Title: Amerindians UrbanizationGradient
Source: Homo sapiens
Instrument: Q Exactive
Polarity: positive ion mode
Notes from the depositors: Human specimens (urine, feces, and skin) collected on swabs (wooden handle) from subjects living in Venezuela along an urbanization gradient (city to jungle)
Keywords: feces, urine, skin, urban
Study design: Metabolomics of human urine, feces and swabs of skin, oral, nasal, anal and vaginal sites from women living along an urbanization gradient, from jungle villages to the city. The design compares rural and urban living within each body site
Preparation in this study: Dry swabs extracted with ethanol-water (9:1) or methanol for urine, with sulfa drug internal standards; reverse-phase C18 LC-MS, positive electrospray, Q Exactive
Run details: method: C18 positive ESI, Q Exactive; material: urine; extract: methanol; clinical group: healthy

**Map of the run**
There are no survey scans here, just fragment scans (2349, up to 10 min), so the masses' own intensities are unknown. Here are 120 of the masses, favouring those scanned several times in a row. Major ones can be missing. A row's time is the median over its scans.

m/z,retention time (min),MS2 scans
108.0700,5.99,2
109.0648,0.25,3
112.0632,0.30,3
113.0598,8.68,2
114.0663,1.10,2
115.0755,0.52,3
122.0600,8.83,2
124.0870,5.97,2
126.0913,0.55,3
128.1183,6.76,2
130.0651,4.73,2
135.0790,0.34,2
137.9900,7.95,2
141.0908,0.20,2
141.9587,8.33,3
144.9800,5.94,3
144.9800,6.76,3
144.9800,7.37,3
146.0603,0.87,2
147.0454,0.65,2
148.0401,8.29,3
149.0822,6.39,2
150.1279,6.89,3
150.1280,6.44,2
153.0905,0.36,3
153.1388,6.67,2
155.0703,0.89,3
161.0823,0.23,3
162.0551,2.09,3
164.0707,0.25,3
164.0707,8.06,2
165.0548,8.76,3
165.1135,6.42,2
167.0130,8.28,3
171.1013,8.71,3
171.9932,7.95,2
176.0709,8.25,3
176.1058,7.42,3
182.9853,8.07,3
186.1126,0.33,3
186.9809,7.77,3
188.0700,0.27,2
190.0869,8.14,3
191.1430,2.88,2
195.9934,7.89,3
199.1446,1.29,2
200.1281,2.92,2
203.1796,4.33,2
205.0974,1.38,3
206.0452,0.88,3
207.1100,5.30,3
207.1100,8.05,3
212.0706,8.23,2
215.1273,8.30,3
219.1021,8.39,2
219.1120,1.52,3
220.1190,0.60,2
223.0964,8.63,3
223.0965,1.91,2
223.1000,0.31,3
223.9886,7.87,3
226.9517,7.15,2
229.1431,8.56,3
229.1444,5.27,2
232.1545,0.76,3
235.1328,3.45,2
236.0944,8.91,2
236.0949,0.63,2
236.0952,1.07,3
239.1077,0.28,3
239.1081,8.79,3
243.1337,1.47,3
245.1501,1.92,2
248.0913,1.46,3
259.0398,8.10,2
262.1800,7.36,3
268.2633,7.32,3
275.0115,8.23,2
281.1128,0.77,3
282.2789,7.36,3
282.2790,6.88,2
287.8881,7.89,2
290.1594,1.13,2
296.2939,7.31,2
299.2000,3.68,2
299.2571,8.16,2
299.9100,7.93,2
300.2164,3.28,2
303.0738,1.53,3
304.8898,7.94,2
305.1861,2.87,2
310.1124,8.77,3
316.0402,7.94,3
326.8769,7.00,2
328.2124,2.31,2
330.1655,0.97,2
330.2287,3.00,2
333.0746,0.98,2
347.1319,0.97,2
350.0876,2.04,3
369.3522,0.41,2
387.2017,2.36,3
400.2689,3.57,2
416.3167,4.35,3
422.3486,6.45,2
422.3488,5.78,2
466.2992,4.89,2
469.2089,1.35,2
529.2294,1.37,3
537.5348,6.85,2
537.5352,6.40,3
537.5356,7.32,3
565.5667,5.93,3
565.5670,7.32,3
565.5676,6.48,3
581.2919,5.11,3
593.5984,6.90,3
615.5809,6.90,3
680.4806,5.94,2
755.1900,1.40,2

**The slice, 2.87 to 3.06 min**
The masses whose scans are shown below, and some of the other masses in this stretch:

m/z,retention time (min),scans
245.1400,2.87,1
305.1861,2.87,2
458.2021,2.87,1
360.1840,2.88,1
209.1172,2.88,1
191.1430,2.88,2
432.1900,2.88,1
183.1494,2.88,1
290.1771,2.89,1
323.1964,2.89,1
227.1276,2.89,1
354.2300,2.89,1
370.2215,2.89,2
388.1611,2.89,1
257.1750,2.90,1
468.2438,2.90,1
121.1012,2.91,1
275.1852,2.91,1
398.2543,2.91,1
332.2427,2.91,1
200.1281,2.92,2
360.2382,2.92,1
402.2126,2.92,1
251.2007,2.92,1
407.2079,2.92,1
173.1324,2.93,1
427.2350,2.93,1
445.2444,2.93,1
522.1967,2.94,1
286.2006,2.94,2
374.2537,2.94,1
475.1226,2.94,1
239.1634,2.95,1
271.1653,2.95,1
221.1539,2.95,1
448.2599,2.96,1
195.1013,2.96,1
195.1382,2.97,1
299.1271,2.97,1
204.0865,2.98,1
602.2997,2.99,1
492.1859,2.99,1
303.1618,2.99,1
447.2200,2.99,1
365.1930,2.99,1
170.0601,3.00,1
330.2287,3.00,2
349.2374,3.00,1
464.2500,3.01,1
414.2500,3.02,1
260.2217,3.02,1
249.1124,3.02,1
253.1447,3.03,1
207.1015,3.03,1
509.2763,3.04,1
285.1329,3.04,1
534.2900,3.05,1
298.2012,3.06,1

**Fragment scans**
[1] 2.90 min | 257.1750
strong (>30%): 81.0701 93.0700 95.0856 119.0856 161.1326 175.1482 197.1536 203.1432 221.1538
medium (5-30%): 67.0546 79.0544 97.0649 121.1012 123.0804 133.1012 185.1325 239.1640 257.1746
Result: The ion is C14H25O4+. Confidence 1.00.

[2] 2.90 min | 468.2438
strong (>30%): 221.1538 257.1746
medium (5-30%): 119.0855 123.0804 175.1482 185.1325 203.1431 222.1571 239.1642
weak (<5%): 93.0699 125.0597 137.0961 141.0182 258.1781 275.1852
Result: C20H38NO11+; most likely C20H34O11 as [M+NH4]+. No structure assigned. Confidence 0.98. Likely class: Fatty Acyls.

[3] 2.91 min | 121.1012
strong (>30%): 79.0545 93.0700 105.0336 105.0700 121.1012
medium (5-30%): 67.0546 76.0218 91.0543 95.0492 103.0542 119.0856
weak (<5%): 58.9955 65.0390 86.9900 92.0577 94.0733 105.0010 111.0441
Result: The ion is C9H13+. Confidence 1.00.

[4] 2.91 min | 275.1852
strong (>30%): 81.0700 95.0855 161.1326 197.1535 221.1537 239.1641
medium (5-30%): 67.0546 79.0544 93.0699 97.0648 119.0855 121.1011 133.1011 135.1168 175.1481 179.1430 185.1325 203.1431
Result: C14H27O5+; most likely C14H26O5 as [M+H]+. No structure assigned. Confidence 0.99.

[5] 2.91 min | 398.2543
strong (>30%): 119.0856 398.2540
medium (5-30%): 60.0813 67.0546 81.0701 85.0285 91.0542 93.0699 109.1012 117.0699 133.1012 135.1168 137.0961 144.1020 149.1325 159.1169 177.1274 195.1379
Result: C21H36NO6+; most likely C21H35NO6 as [M+H]+. No structure assigned. Confidence 0.76.

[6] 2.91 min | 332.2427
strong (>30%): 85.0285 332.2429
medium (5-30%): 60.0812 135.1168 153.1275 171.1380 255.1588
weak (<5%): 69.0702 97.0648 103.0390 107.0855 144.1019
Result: acylcarnitine; CAR 10:0;O; C17H33NO5; [M+H]+. The places of the oxygens and of any double bond are not determined.

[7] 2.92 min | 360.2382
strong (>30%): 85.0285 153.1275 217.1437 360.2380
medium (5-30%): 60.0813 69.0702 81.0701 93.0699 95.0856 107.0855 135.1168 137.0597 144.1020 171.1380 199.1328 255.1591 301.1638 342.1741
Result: Level 3: CAR 11:1;O2 | C18H33NO6 | [M+H]+. Only the carbons, unsaturation and extra oxygens of the chain are known.

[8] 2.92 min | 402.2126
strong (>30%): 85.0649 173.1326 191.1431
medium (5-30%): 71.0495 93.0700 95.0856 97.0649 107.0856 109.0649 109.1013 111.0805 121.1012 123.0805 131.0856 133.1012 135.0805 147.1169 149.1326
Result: C19H32NO8+; most likely C19H28O8 as [M+NH4]+. No structure assigned. Confidence 0.99.

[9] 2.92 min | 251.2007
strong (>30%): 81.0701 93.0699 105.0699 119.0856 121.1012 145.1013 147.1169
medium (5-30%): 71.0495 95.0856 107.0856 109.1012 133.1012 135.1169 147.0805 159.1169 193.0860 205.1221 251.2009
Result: The ion is C16H27O2+. Confidence 0.99.

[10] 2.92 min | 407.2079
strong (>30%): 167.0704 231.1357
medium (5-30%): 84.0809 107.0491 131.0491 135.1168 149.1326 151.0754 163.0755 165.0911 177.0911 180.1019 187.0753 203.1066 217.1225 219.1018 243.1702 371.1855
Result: Small ions: 149.1326 C11H17+, 135.1168 C10H15+, 107.0491 C7H7O+, 84.0809 C5H10N+. Formula candidates: C23H27N4O3+ 0.50.

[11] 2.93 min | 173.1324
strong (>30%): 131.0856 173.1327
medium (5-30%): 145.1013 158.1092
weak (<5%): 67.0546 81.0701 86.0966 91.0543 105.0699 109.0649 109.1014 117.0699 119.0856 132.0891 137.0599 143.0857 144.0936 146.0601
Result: The ion is C13H17+. Confidence 1.00.
Ranked candidates:
19% 1,1,6-Trimethyl-1,2-dihydronaphthalene, Cc1ccc2c(c1)C=CCC2(C)C as [M+H]+
9% 4,6,7-trimethyl-1,2,3,4-tetrahydronaphthalen-1-ol, Cc1cc2c(cc1C)C(O)CCC2C as [M+H-H2O]+
5% 2,2,4,7-tetramethyl-1,3-dihydroinden-1-ol, Cc1ccc(C)c2c1CC(C)(C)C2O as [M+H-H2O]+
67% none of these

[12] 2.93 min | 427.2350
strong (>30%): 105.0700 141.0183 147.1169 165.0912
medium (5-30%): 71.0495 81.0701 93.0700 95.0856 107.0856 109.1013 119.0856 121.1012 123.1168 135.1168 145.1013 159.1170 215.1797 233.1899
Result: Small ions: 147.1169 C11H15+, 119.0856 C9H11+, 105.0700 C8H9+, 95.0856 C7H11+, 93.0700 C7H9+.

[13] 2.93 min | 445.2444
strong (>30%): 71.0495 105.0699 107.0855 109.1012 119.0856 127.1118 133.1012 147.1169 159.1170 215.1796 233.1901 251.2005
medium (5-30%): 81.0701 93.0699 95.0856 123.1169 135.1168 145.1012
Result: Small ions: 159.1170 C12H15+, 147.1169 C11H15+, 127.1118 C8H15O+, 119.0856 C9H11+, 105.0699 C8H9+. Formula candidates: C22H37O9+ 0.33; C23H41O4S2+ 0.09.

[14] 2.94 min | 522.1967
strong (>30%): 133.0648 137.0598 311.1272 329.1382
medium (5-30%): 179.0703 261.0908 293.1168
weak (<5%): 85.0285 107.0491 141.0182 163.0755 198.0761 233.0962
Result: C25H32NO11+; most likely C25H28O11 as [M+NH4]+. No structure assigned. Confidence 0.99. Likely class: Lignan glycosides.

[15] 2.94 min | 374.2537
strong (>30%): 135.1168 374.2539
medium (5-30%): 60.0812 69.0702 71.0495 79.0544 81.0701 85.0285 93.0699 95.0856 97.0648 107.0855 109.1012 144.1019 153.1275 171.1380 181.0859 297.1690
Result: [M+H]+ of CAR 12:1;O2, C19H35NO6 (rule-based lipid annotation). The places of the oxygens and of any double bond are not determined.

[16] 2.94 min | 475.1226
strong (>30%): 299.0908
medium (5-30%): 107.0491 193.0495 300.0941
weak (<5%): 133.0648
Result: Losses from the precursor: C6H8O6 to 299.0908. C23H23O11+; most likely C23H22O11 as [M+H]+. No structure assigned. Confidence 0.73.

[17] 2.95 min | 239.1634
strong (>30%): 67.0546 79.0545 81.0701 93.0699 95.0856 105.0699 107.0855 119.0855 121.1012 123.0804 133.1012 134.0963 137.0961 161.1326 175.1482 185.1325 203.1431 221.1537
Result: Elutes with scan 4, and together they fit one molecule, C14H26O5, as [M+H]+ there and [M+H-2H2O]+ here. From this scan alone: Losses from the precursor: H2O to 221.1537, 2 H2O to 203.1431, 3 H2O to 185.1325, CH2O2 + H2O to 175.1482. Small ions: 123.0804 C8H11O+, 119.0855 C9H11+, 95.0856 C7H11+, 93.0699 C7H9+, 81.0701 C6H9+.

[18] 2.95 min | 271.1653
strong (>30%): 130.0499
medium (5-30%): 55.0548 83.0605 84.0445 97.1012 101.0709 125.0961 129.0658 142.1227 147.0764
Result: C13H23N2O4+; most likely C13H22N2O4 as [M+H]+. No structure assigned. Confidence 0.91. Likely class: Carboxylic acids and derivatives.

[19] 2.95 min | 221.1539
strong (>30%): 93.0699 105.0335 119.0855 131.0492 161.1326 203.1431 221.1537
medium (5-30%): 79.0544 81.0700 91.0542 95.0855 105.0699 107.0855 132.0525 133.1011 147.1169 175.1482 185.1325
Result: Losses from the precursor: H2O to 203.1431, 2 H2O to 185.1325, CH2O2 to 175.1482, C2H4O2 to 161.1326. The ion is C14H21O2+. Confidence 1.00.

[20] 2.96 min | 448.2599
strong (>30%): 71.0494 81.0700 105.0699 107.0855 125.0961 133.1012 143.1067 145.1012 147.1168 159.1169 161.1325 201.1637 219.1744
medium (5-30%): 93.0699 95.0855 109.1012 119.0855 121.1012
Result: Small ions: 159.1169 C12H15+, 143.1067 C8H15O2+, 133.1012 C10H13+, 125.0961 C8H13O+, 81.0700 C6H9+. Formula candidates: C27H34N3O3+ 0.59; C25H39NO4P+ 0.27. If right, neutral C27H33N3O3, [M+H]+.

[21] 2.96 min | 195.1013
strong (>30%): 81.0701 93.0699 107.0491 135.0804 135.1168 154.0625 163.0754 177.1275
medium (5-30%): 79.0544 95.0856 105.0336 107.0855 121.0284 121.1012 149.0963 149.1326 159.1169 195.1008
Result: The ion is C11H15O3+. Confidence 1.00.

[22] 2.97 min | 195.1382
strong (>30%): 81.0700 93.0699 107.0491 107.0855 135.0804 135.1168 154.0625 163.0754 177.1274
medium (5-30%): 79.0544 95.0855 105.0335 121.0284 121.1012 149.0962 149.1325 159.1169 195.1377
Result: The ion is C12H19O2+. Confidence 1.00.

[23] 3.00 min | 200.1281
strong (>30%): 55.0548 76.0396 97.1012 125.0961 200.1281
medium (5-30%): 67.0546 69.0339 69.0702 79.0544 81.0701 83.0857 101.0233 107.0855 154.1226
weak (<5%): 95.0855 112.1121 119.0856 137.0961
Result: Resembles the [M+H-H2O]+ spectrum of 3-hydroxylauroyl glycine (CCCCCCCCCC(O)CC(=O)NCC(=O)O, m/z 256.1907); the precursor differs by -C4H8. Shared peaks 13, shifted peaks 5. That gives C10H18NO3+. The formula is firmer than the structure.

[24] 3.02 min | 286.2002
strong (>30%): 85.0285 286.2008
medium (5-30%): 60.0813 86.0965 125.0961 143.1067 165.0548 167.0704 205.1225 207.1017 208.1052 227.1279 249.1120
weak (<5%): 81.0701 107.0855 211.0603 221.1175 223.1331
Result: Fragments are those of a acylcarnitine. Mass fits CAR 8:1, C15H27NO4, as [M+H]+. Double-bond position and branching are not determined.

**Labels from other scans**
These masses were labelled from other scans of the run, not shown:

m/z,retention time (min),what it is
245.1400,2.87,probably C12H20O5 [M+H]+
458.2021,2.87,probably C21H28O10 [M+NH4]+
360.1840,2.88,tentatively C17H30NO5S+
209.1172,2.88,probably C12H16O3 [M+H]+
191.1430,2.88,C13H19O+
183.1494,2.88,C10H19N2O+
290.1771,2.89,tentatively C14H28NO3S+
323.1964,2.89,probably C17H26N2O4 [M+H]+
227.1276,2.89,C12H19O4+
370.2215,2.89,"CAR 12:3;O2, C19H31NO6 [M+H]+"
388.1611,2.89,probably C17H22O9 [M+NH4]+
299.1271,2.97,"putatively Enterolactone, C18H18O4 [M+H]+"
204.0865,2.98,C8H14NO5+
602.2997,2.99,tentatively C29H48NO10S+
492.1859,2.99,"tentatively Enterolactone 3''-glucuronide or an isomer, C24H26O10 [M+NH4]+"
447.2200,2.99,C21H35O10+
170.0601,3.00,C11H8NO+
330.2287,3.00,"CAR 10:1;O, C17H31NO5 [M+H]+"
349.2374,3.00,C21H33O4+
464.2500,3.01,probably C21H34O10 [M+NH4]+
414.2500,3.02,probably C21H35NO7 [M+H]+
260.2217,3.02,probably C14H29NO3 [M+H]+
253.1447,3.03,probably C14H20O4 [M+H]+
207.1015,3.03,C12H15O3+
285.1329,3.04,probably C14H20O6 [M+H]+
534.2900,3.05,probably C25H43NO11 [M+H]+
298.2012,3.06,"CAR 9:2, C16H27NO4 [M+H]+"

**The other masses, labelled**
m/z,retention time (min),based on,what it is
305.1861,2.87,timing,probably [M+H-H2O]+ of the molecule that gives 323.1964 (C17H26N2O4)
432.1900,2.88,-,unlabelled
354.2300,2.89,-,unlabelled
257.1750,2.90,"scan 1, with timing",probably [M+H-H2O]+ of the molecule that gives 275.1852 (C14H26O5)
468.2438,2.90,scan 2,probably C20H34O11 [M+NH4]+
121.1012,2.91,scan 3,C9H13+
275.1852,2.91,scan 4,probably C14H26O5 [M+H]+
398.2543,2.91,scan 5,probably C21H35NO6 [M+H]+
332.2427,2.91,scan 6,"CAR 10:0;O, C17H33NO5 [M+H]+"
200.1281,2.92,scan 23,C10H18NO3+
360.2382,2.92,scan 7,"CAR 11:1;O2, C18H33NO6 [M+H]+"
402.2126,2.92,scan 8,probably C19H28O8 [M+NH4]+
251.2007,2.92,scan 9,C16H27O2+
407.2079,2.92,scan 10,unlabelled
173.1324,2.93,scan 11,C13H17+
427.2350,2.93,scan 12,unlabelled
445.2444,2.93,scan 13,unlabelled
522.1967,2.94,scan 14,probably C25H28O11 [M+NH4]+
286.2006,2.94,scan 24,"CAR 8:1, C15H27NO4 [M+H]+"
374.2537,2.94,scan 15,"CAR 12:1;O2, C19H35NO6 [M+H]+"
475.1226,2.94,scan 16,probably C23H22O11 [M+H]+
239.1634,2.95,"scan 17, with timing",probably [M+H-2H2O]+ of the molecule that gives 275.1852 (C14H26O5)
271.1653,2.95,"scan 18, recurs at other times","probably C13H22N2O4 [M+H]+ (perhaps background, or a peak's tail)"
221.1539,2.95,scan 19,C14H21O2+
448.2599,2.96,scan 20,unlabelled
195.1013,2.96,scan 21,C11H15O3+
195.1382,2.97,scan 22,C12H19O2+
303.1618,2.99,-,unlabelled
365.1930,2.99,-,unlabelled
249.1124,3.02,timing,probably [M+H-2H2O]+ of the molecule that gives 285.1329 (C14H20O6)
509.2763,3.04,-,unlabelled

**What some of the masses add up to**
- At 2.89 min, 2 masses probably come from one molecule, C17H26N2O4: 323.1964 [M+H]+ and 305.1861 [M+H-H2O]+.
- At 2.91 min, 3 masses probably come from one molecule, C14H26O5: 275.1852 [M+H]+, 257.1750 [M+H-H2O]+ and 239.1634 [M+H-2H2O]+.
- At 3.04 min, 2 masses probably come from one molecule, C14H20O6: 285.1329 [M+H]+ and 249.1124 [M+H-2H2O]+.